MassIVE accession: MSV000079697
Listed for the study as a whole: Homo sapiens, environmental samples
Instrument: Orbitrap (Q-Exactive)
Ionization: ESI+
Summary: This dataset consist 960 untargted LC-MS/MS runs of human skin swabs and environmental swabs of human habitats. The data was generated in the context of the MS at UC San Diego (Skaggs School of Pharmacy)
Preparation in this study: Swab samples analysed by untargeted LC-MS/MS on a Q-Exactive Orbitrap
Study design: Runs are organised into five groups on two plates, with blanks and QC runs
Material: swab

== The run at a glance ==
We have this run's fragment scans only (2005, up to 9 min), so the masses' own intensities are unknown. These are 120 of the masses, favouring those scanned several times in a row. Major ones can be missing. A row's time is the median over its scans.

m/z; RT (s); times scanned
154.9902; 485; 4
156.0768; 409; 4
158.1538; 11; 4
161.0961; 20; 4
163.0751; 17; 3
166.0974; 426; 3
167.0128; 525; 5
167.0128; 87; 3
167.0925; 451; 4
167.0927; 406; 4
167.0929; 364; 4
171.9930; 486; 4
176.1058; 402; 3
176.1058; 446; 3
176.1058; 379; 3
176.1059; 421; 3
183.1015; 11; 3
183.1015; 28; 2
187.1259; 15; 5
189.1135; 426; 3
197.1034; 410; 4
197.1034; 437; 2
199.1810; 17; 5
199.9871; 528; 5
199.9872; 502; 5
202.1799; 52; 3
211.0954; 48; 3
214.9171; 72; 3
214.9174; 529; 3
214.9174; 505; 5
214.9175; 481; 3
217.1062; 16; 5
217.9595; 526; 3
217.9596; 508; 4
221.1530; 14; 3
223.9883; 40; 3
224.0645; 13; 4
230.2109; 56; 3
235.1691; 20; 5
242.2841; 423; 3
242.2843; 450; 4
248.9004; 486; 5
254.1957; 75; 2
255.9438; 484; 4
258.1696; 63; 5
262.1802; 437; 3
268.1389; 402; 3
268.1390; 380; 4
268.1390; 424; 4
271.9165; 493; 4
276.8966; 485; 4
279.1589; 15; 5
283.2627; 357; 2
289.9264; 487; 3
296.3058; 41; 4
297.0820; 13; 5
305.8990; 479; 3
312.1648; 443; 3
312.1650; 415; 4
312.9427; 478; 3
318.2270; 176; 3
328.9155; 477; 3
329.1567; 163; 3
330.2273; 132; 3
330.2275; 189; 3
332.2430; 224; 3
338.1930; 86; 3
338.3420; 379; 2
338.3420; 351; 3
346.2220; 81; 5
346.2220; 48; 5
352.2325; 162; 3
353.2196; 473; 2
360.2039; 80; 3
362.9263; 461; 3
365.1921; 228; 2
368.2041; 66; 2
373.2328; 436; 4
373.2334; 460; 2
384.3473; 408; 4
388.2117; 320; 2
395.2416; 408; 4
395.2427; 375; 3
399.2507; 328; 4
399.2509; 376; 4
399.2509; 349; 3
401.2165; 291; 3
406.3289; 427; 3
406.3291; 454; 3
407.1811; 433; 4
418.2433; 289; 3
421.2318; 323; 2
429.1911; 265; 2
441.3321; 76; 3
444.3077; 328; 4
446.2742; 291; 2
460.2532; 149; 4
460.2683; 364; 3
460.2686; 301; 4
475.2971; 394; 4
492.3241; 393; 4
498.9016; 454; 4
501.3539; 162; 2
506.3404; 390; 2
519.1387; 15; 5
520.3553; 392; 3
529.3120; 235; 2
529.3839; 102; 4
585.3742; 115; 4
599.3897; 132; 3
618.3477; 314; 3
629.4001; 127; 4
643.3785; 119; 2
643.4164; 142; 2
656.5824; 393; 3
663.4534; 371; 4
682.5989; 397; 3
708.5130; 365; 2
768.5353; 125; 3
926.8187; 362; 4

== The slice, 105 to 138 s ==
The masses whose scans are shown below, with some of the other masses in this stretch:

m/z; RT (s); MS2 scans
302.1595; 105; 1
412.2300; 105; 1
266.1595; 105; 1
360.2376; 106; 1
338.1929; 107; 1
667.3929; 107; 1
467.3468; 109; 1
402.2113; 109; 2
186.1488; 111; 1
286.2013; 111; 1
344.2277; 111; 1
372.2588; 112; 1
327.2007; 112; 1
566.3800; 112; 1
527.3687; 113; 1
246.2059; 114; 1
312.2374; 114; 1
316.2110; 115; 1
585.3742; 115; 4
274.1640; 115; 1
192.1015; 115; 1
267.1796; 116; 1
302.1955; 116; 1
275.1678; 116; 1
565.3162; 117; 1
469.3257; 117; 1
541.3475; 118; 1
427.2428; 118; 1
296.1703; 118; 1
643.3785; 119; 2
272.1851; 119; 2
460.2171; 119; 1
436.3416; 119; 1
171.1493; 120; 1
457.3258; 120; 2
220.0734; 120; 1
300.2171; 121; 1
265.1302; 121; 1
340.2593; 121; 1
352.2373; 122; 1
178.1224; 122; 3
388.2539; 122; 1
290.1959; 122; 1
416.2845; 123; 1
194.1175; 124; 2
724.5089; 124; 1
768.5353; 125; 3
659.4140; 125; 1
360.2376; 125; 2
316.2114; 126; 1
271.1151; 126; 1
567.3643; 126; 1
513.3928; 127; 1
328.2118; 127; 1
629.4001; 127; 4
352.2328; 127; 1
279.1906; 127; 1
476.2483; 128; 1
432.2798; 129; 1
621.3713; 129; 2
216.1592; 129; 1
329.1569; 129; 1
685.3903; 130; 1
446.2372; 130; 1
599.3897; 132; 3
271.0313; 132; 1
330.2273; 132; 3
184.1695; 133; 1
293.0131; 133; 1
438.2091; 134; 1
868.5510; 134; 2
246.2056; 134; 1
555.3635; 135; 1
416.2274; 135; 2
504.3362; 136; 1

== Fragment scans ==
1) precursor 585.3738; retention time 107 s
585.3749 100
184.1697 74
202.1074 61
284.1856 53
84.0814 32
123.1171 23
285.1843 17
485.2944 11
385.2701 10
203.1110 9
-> By mass alone: 84.0814 C5H10N+. Commonly read as 84.0814 (lysine or pipecolate immonium), though other structures fit.

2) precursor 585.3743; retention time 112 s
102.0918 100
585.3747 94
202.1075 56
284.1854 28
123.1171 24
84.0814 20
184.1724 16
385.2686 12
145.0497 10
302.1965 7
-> Ion formula probably C30H53N2O9+. Confidence 0.69.
Chance of each structure for C30H52N2O9 [M+H]+: CC1(C)CC(OC(=O)CCC(=O)OC2CC(C)(C)N(CCOC(=O)CCC(=O)O)C(C)(C)C2)CC(C)(C)N1CCO (in silico), p=10%; other, p=90%
Peaks: 84.0814 C5H10N+; 102.0918 C5H12NO+; 145.0497 C6H9O4+; 202.1075 C9H16NO4+; 284.1854 C15H26NO4+; 302.1965 C15H28NO5+; 585.3747 precursor

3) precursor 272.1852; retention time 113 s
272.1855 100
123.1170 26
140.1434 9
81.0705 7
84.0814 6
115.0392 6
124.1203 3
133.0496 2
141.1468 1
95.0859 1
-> Tentatively COC(=O)CCC(=O)OC1CC(C)(C)NC(C)(C)C1 or a related isomer (C14H25NO4, [M+H]+). Confidence 0.51.
Chance of each structure for C14H25NO4 [M+H]+: COC(=O)CCC(=O)OC1CC(C)(C)NC(C)(C)C1, p=28%; CC1(C)CC(OC(=O)CCCC(=O)O)CC(C)(C)N1, p=28%; other, p=44%
Peaks: 81.0705 C6H9+; 84.0814 C5H10N+; 115.0392 C5H7O3+; 133.0496 C5H9O4+; 140.1434 C9H18N+; 272.1855 precursor

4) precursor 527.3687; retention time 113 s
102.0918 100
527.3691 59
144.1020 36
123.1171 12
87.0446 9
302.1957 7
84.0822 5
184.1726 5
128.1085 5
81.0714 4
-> Ion C28H51N2O7+, likely [M+H]+ of C28H50N2O7; structure open. Confidence 0.91.
Chance of each structure for C28H50N2O7 [M+H]+: CC(=O)OCCN1C(C)(C)CC(OC(=O)CCC(=O)OC2CC(C)(C)N(CCO)C(C)(C)C2)CC1(C)C (in silico), p=13%; other, p=87%
Peaks: 87.0446 C4H7O2+; 102.0918 C5H12NO+; 144.1020 C7H14NO2+; 302.1957 C15H28NO5+; 527.3691 precursor

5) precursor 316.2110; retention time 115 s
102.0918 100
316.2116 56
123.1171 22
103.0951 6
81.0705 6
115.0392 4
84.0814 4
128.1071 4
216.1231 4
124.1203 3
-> Ion C16H30NO5+, likely [M+H]+ of C16H29NO5; structure open. Confidence 0.92. Likely class: Fatty Acyls.
Chance of each structure for C16H29NO5 [M+H]+: COC(=O)CCC(=O)OCCN1C(C)(C)CC(O)CC1(C)C, p=11%; CC1(C)CC(OC(=O)CCCC(=O)O)CC(C)(C)N1CCO (in silico), p=3%; COC(=O)CCC(=O)OC1CC(C)(C)N(CCO)C(C)(C)C1 (in silico), p=3%; other, p=83%
Peaks: 81.0705 C6H9+; 84.0814 C5H10N+; 102.0918 C5H12NO+; 115.0392 C5H7O3+; 316.2116 precursor

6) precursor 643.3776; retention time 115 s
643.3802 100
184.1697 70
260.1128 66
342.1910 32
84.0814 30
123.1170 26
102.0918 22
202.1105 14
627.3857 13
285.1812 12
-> By mass alone: 102.0918 C5H12NO+, 84.0814 C5H10N+. Commonly read as 84.0814 (lysine or pipecolate immonium), though other structures fit.

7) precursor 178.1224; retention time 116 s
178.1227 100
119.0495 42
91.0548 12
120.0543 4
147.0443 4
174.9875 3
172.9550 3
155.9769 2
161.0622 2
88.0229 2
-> Ion formula C11H16NO+; adduct and structure open. Confidence 1.00.
Peaks: 91.0548 C7H7+; 119.0495 C8H7O+; 178.1227 precursor

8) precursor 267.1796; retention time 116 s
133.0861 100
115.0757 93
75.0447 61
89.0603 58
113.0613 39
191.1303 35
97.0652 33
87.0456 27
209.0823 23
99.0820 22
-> Ion formula probably C12H27O6+. Confidence 0.65.
Peaks: 75.0447 C3H7O2+; 89.0603 C4H9O2+; 97.0652 C6H9O+; 115.0757 C6H11O2+; 133.0861 C6H13O3+

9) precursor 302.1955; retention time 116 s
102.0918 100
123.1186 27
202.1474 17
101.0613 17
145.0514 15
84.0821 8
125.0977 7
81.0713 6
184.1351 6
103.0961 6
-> Tentatively CC1(C)CC(OC(=O)CCC(=O)O)CC(C)(C)N1CCO (C15H27NO5, [M+H]+). A better scan would help confirm this. Confidence 0.59.
Chance of each structure for C15H27NO5 [M+H]+: CC1(C)CC(OC(=O)CCC(=O)O)CC(C)(C)N1CCO, p=59%; CC1(C)CC(O)CC(C)(C)N1CCOC(=O)CCC(=O)O, p=4%; CCON1C(C)(C)CC(OC(=O)CCC(=O)O)CC1(C)C, p=3%; CC(O)N1C(C)(C)CC(OC(=O)CCC(=O)O)CC1(C)C, p=3%; other, p=31%
Peaks: 102.0918 C5H12NO+

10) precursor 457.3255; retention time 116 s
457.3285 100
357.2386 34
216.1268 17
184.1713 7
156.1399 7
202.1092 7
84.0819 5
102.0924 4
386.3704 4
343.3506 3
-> By mass alone: 102.0924 C5H12NO+.

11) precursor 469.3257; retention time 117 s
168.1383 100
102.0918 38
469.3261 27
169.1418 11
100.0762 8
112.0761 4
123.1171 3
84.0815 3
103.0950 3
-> Ranked ion formulas (unconfirmed): C25H45N2O6+, score 0.26. By mass alone: 102.0918 C5H12NO+, 100.0762 C5H10NO+.

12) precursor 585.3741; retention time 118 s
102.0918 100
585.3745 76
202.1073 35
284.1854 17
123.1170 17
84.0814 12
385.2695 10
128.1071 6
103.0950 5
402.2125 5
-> Ion formula probably C30H53N2O9+. Confidence 0.69.
Chance of each structure for C30H52N2O9 [M+H]+: CC1(C)CC(OC(=O)CCC(=O)OC2CC(C)(C)N(CCOC(=O)CCC(=O)O)C(C)(C)C2)CC(C)(C)N1CCO (in silico), p=10%; other, p=90%
Peaks: 84.0814 C5H10N+; 102.0918 C5H12NO+; 128.1071 C7H14NO+; 202.1073 C9H16NO4+; 284.1854 C15H26NO4+; 385.2695 C20H37N2O5+; 402.2125 C19H32NO8+; 585.3745 precursor

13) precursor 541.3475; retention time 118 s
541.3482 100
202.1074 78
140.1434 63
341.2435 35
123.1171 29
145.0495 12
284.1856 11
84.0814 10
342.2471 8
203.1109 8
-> Ion formula probably C28H49N2O8+. Confidence 0.51.
Peaks: 84.0814 C5H10N+; 140.1434 C9H18N+; 145.0495 C6H9O4+; 202.1074 C9H16NO4+; 284.1856 C15H26NO4+; 341.2435 C18H33N2O4+; 541.3482 precursor

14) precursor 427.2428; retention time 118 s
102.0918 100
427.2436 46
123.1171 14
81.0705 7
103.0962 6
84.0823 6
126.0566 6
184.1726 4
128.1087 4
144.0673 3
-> Ranked ion formulas (unconfirmed): C21H35N2O7+, score 0.10. By mass alone: 102.0918 C5H12NO+, 81.0705 C6H9+.

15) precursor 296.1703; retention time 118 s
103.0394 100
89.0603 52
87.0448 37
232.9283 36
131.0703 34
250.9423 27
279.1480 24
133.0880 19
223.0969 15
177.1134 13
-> Tentatively 1,4,7,10,13,16-hexaoxacyclooctadecan-2-one, O=C1COCCOCCOCCOCCOCCO1 (C12H22O7, [M+NH4]+). Confidence 0.62.
Chance of each structure for C12H22O7 [M+NH4]+: 1,4,7,10,13,16-hexaoxacyclooctadecan-2-one, O=C1COCCOCCOCCOCCOCCO1, p=62%; other, p=38%
Peaks: 87.0448 C4H7O2+; 89.0603 C4H9O2+; 103.0394 C4H7O3+; 131.0703 C6H11O3+; 177.1134 C8H17O4+

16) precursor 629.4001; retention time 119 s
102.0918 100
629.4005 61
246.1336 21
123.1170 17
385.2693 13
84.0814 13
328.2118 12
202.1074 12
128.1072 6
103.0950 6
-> Ion formula probably C32H57N2O10+. Confidence 0.60.
Chance of each structure for C32H56N2O10 [M+H]+: CC1(C)CC(OC(=O)CCC(=O)OCCOC(=O)CCC(=O)OC2CC(C)(C)N(CCO)C(C)(C)C2)CC(C)(C)N1CCO (in silico), p=14%; other, p=86%
Peaks: 84.0814 C5H10N+; 102.0918 C5H12NO+; 128.1072 C7H14NO+; 202.1074 C9H16NO4+; 246.1336 C11H20NO5+; 328.2118 C17H30NO5+; 385.2693 C20H37N2O5+; 629.4005 precursor

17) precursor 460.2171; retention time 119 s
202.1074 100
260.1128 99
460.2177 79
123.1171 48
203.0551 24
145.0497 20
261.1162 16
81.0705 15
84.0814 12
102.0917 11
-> Ion formula probably C21H34NO10+. Confidence 0.58.
Chance of each structure for C21H33NO10 [M+H]+: CC1(C)CC(OC(=O)CCC(=O)O)CC(C)(C)N1CCOC(=O)CCC(=O)OCC(=O)O (in silico), p=11%; other, p=89%
Peaks: 81.0705 C6H9+; 84.0814 C5H10N+; 102.0917 C5H12NO+; 145.0497 C6H9O4+; 202.1074 C9H16NO4+; 203.0551 C8H11O6+; 260.1128 C11H18NO6+; 460.2177 precursor

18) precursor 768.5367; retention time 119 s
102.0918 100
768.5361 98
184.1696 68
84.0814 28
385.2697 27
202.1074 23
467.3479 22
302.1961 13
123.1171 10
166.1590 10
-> By mass alone: 166.1590 C11H20N+, 102.0918 C5H12NO+, 84.0814 C5H10N+. Commonly read as 84.0814 (lysine or pipecolate immonium), though other structures fit.

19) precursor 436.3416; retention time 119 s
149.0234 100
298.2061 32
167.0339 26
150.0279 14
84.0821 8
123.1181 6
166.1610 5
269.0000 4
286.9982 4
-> Ion formula C26H46NO4+; adduct and structure open. Confidence 0.96. Likely class: Benzene and substituted derivatives. A better scan would help confirm this.
Chance of each structure for C26H42O4 [M+NH4]+: Dinonyl phthalate, CCCCCCCCCOC(=O)c1ccccc1C(=O)OCCCCCCCCC, p=25%; 2-octadecoxycarbonylbenzoic acid, CCCCCCCCCCCCCCCCCCOC(=O)c1ccccc1C(=O)O, p=6%; 2-(16-methylheptadecan-7-yloxycarbonyl)benzoic acid, CCCCCCC(CCCCCCCCC(C)C)OC(=O)c1ccccc1C(=O)O, p=5%; Octyl decyl phthalate, CCCCCCCCCCOC(=O)c1ccccc1C(=O)OCCCCCCCC, p=4%; 2-octadecan-5-yloxycarbonylbenzoic acid, CCCCCCCCCCCCCC(CCCC)OC(=O)c1ccccc1C(=O)O, p=4%; other, p=56%
Peaks: 149.0234 C8H5O3+; 167.0339 C8H7O4+

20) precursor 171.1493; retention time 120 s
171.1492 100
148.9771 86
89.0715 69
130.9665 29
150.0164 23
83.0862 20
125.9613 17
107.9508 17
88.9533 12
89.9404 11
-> Ion formula probably C9H19N2O+. Much of the strong signal is not assigned to this ion.

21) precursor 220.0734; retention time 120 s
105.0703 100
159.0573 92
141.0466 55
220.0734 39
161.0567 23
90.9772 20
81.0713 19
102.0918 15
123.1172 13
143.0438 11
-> Ranked ion formulas (unconfirmed): C8H15NO4P+, score 0.47. By mass alone: 105.0703 C8H9+, 102.0918 C5H12NO+.

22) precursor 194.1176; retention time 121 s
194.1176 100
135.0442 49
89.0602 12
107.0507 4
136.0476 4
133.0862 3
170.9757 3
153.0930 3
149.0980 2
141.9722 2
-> Ion formula C11H16NO2+; adduct and structure open. Confidence 0.99.
Peaks: 135.0442 C8H7O2+; 194.1176 precursor

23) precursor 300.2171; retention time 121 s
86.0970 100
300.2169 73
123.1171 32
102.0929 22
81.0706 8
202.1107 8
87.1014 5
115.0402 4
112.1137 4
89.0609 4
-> Ranked ion formulas (unconfirmed): C16H30NO4+, score 0.63. The first would be C16H29NO4 as [M+H]+. Assuming C16H30NO4+: peaks explained: 115.0402 C5H7O3+, 86.0970 C5H12N+, 81.0706 C6H9+.

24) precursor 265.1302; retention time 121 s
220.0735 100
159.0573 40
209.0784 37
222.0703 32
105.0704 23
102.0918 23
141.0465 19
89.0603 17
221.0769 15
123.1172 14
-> Precursor loses C2H7N to 220.0735. By mass alone: 105.0704 C8H9+, 102.0918 C5H12NO+, 89.0603 C4H9O2+. Commonly read as 89.0603 (polyethylene glycol unit), though other structures fit.

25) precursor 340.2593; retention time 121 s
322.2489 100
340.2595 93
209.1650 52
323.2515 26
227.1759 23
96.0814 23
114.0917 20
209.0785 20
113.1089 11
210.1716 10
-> [M+H]+ of C18H33N3O3, probably O=C1CCCCCNC(=O)CCCCCNC(=O)CCCCCN1. Confidence 0.72.
Chance of each structure for C18H33N3O3 [M+H]+: O=C1CCCCCNC(=O)CCCCCNC(=O)CCCCCN1, p=72%; other, p=28%
Peaks: 96.0814 C6H10N+; 114.0917 C6H12NO+; 209.1650 C12H21N2O+; 227.1759 C12H23N2O2+; 322.2489 C18H32N3O2+; 340.2595 precursor

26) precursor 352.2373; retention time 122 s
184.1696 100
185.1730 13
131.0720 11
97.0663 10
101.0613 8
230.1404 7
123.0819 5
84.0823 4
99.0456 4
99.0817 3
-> Ranked ion formulas (unconfirmed): C22H30N3O+, score 0.10.

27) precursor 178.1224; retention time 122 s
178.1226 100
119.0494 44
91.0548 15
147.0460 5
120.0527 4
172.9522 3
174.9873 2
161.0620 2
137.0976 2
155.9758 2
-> Ion formula C11H16NO+; adduct and structure open. Confidence 1.00.
Peaks: 91.0548 C7H7+; 119.0494 C8H7O+; 178.1226 precursor

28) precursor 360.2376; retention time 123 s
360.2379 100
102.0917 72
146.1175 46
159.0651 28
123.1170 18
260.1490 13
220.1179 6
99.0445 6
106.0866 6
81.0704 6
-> Ion C18H34NO6+, likely [M+H]+ of C18H33NO6; structure open. Confidence 0.98.
Chance of each structure for C18H33NO6 [M+H]+: COC(=O)CCC(=O)OC1CC(C)(C)N(OCC(C)(C)O)C(C)(C)C1, p=4%; CC(C)(O)CON1C(C)(C)CC(OC(=O)CCCC(=O)O)CC1(C)C, p=3%; CC1(C)CC(O)CC(C)(C)N1CCOCCOC(=O)CCCC(=O)O (in silico), p=3%; other, p=90%
Peaks: 81.0704 C6H9+; 99.0445 C5H7O2+; 102.0917 C5H12NO+; 106.0866 C4H12NO2+; 146.1175 C7H16NO2+; 159.0651 C7H11O4+; 220.1179 C9H18NO5+; 260.1490 C12H22NO5+; 360.2379 precursor

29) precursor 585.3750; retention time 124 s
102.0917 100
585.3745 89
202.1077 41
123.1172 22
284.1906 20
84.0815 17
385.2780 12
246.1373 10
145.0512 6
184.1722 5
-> Ion formula probably C30H53N2O9+. Confidence 0.69.
Chance of each structure for C30H52N2O9 [M+H]+: CC1(C)CC(OC(=O)CCC(=O)OC2CC(C)(C)N(CCOC(=O)CCC(=O)O)C(C)(C)C2)CC(C)(C)N1CCO (in silico), p=10%; other, p=90%
Peaks: 84.0815 C5H10N+; 102.0917 C5H12NO+; 202.1077 C9H16NO4+; 246.1373 C14H18N2O2+•; 284.1906 C18H24N2O+•; 585.3745 precursor

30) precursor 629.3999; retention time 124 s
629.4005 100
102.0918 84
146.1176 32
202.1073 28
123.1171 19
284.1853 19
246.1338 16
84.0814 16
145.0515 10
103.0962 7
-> Ion formula probably C32H57N2O10+. Confidence 0.60.
Chance of each structure for C32H56N2O10 [M+H]+: CC1(C)CC(OC(=O)CCC(=O)OCCOC(=O)CCC(=O)OC2CC(C)(C)N(CCO)C(C)(C)C2)CC(C)(C)N1CCO (in silico), p=14%; other, p=86%
Peaks: 84.0814 C5H10N+; 102.0918 C5H12NO+; 146.1176 C7H16NO2+; 202.1073 C9H16NO4+; 246.1338 C11H20NO5+; 284.1853 C15H26NO4+; 629.4005 precursor

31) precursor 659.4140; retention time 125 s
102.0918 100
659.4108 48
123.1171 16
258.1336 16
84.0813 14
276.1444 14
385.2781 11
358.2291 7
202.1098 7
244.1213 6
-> By mass alone: 102.0918 C5H12NO+, 84.0813 C5H10N+.

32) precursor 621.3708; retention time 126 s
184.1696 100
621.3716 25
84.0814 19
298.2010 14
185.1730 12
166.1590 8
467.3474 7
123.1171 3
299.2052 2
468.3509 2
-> By mass alone: 166.1590 C11H20N+, 84.0814 C5H10N+. Commonly read as 84.0814 (lysine or pipecolate immonium), though other structures fit.

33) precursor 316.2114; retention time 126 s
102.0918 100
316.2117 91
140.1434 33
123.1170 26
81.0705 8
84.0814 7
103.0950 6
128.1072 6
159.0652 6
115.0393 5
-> Ion C16H30NO5+, likely [M+H]+ of C16H29NO5; structure open. Confidence 0.98. Likely class: Fatty Acyls.
Chance of each structure for C16H29NO5 [M+H]+: COC(=O)CCC(=O)OCCN1C(C)(C)CC(O)CC1(C)C, p=50%; C=C(CC(=O)OC)OOCCN1C(C)(C)CC(O)CC1(C)C, p=6%; other, p=44%
Peaks: 81.0705 C6H9+; 84.0814 C5H10N+; 102.0918 C5H12NO+; 115.0393 C5H7O3+; 128.1072 C7H14NO+; 140.1434 C9H18N+; 159.0652 C7H11O4+; 316.2117 precursor

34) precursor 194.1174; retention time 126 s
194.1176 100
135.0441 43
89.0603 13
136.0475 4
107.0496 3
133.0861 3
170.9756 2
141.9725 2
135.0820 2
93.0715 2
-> Ion formula C11H16NO2+; adduct and structure open. Confidence 0.99.
Peaks: 107.0496 C7H7O+; 135.0441 C8H7O2+; 194.1176 precursor

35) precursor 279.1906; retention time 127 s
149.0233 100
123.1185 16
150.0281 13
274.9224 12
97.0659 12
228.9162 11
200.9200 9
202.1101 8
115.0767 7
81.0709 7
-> By mass alone: 81.0709 C6H9+.

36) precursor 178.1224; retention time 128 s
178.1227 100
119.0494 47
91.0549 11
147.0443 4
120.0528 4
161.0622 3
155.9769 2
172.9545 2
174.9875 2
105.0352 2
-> Ion formula C11H16NO+; adduct and structure open. Confidence 1.00.
Peaks: 91.0549 C7H7+; 119.0494 C8H7O+; 178.1227 precursor

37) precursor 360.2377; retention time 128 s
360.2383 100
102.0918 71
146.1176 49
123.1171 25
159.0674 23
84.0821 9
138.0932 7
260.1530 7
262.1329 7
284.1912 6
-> Ion C18H34NO6+, likely [M+H]+ of C18H33NO6; structure open. A better scan would help confirm this. Confidence 0.91.
Chance of each structure for C18H33NO6 [M+H]+: COC(=O)CCC(=O)OCCOCCN1C(C)(C)CC(O)CC1(C)C (in silico), p=11%; COC(=O)CCC(=O)OC1CC(C)(C)N(OCC(C)(C)O)C(C)(C)C1, p=6%; other, p=83%
Peaks: 102.0918 C5H12NO+; 146.1176 C7H16NO2+; 159.0674 C10H9NO+•; 360.2383 precursor

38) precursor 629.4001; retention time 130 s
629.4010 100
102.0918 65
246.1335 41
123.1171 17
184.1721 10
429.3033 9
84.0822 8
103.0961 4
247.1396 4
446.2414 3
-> Ion formula probably C32H57N2O10+. Confidence 0.60.
Chance of each structure for C32H56N2O10 [M+H]+: CC1(C)CC(OC(=O)CCC(=O)OCCOC(=O)CCC(=O)OC2CC(C)(C)N(CCO)C(C)(C)C2)CC(C)(C)N1CCO (in silico), p=14%; other, p=86%
Peaks: 102.0918 C5H12NO+; 246.1335 C11H20NO5+; 446.2414 C21H36NO9+; 629.4010 precursor

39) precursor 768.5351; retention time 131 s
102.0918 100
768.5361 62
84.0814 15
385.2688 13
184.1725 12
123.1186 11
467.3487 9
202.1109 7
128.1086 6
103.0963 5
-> By mass alone: 102.0918 C5H12NO+, 84.0814 C5H10N+.

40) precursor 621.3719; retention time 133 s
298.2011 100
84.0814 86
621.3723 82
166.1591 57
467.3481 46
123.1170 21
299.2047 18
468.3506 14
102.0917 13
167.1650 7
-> By mass alone: 166.1591 C11H20N+, 102.0917 C5H12NO+, 84.0814 C5H10N+. Commonly read as 84.0814 (lysine or pipecolate immonium), though other structures fit.

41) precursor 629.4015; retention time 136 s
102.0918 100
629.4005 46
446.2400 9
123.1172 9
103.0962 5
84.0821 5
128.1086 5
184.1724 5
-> Ion formula probably C32H57N2O10+. Confidence 0.60.
Chance of each structure for C32H56N2O10 [M+H]+: CC1(C)CC(OC(=O)CCC(=O)OCCOC(=O)CCC(=O)OC2CC(C)(C)N(CCO)C(C)(C)C2)CC(C)(C)N1CCO (in silico), p=14%; other, p=86%
Peaks: 102.0918 C5H12NO+; 446.2400 C21H36NO9+; 629.4005 precursor

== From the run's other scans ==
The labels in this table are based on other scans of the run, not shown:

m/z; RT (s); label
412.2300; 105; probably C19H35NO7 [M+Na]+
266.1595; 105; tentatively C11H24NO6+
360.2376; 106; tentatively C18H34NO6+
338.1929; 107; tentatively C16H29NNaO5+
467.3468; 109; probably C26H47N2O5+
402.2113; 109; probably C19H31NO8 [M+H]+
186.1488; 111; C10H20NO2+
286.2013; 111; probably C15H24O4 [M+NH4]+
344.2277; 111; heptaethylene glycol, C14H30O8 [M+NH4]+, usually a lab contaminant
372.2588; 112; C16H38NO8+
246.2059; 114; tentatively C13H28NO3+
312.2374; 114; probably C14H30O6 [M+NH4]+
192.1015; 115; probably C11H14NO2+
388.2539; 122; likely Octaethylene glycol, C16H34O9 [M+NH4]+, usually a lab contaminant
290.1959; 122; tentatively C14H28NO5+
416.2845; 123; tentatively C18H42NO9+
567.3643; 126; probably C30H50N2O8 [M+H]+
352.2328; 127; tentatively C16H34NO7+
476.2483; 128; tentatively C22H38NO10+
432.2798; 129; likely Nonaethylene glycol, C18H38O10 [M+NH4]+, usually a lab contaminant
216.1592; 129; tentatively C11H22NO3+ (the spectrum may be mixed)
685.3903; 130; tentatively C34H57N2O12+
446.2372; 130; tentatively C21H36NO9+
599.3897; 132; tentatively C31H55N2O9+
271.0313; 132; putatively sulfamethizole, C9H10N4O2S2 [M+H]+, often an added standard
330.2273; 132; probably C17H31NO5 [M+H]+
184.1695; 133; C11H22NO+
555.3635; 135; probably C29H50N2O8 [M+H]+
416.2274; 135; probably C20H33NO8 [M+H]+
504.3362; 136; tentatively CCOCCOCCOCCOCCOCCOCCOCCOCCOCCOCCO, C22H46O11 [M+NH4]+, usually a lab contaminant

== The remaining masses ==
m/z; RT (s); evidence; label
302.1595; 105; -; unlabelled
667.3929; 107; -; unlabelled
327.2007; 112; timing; probably [M+H]+ of the molecule that gives 344.2277 (heptaethylene glycol), usually a lab contaminant
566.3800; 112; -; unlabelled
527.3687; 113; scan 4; probably C28H50N2O7 [M+H]+
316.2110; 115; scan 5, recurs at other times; probably C16H29NO5 [M+H]+ (perhaps background, or a peak's tail)
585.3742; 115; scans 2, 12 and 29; tentatively C30H53N2O9+
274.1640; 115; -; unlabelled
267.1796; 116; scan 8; tentatively C12H27O6+
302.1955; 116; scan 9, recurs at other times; tentatively CC1(C)CC(OC(=O)CCC(=O)O)CC(C)(C)N1CCO, C15H27NO5 [M+H]+, usually a lab contaminant (perhaps background, or a peak's tail)
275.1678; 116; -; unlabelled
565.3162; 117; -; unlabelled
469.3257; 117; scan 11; unlabelled
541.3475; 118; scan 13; tentatively C28H49N2O8+
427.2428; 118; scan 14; unlabelled
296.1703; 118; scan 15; tentatively 1,4,7,10,13,16-hexaoxacyclooctadecan-2-one, C12H22O7 [M+NH4]+, usually a lab contaminant
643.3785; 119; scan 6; unlabelled
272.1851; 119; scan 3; tentatively COC(=O)CCC(=O)OC1CC(C)(C)NC(C)(C)C1 or an isomer, C14H25NO4 [M+H]+, usually a lab contaminant
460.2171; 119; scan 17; tentatively C21H34NO10+
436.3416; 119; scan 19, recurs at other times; probably C26H46NO4+ (perhaps background, or a peak's tail)
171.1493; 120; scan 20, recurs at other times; tentatively C9H19N2O+ (the spectrum may be mixed) (perhaps background, or a peak's tail)
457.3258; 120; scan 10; unlabelled
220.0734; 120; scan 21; unlabelled
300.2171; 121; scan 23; unlabelled
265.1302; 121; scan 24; unlabelled
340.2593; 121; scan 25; likely O=C1CCCCCNC(=O)CCCCCNC(=O)CCCCCN1, C18H33N3O3 [M+H]+, usually a lab contaminant
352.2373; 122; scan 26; unlabelled
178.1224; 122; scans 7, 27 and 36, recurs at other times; C11H16NO+ (perhaps background, or a peak's tail)
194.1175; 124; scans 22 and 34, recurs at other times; C11H16NO2+ (perhaps background, or a peak's tail)
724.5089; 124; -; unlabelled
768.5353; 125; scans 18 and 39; unlabelled
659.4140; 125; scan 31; unlabelled
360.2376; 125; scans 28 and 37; probably C18H33NO6 [M+H]+
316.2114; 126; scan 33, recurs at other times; probably C16H29NO5 [M+H]+ (perhaps background, or a peak's tail)
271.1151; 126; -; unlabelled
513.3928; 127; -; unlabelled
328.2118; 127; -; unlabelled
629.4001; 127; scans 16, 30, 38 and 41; tentatively C32H57N2O10+
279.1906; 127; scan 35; unlabelled
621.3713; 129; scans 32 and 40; unlabelled
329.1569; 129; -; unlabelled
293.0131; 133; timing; probably [M+Na]+ of the molecule that gives 271.0313 (putatively sulfamethizole), often an added standard
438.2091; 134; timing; probably [M+Na]+ of the molecule that gives 416.2274 (C20H33NO8)
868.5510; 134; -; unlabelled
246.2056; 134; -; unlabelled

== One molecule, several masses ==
- At 111 s, 2 masses probably come from one molecule, heptaethylene glycol (C14H30O8), usually a lab contaminant: 344.2277 [M+NH4]+ and 327.2007 [M+H]+.
- At 132 s, 2 masses probably come from one molecule, putatively sulfamethizole (C9H10N4O2S2), often an added standard: 271.0313 [M+H]+ and 293.0131 [M+Na]+.
- At 135 s, 2 masses probably come from one molecule, C20H33NO8: 416.2274 [M+H]+ and 438.2091 [M+Na]+.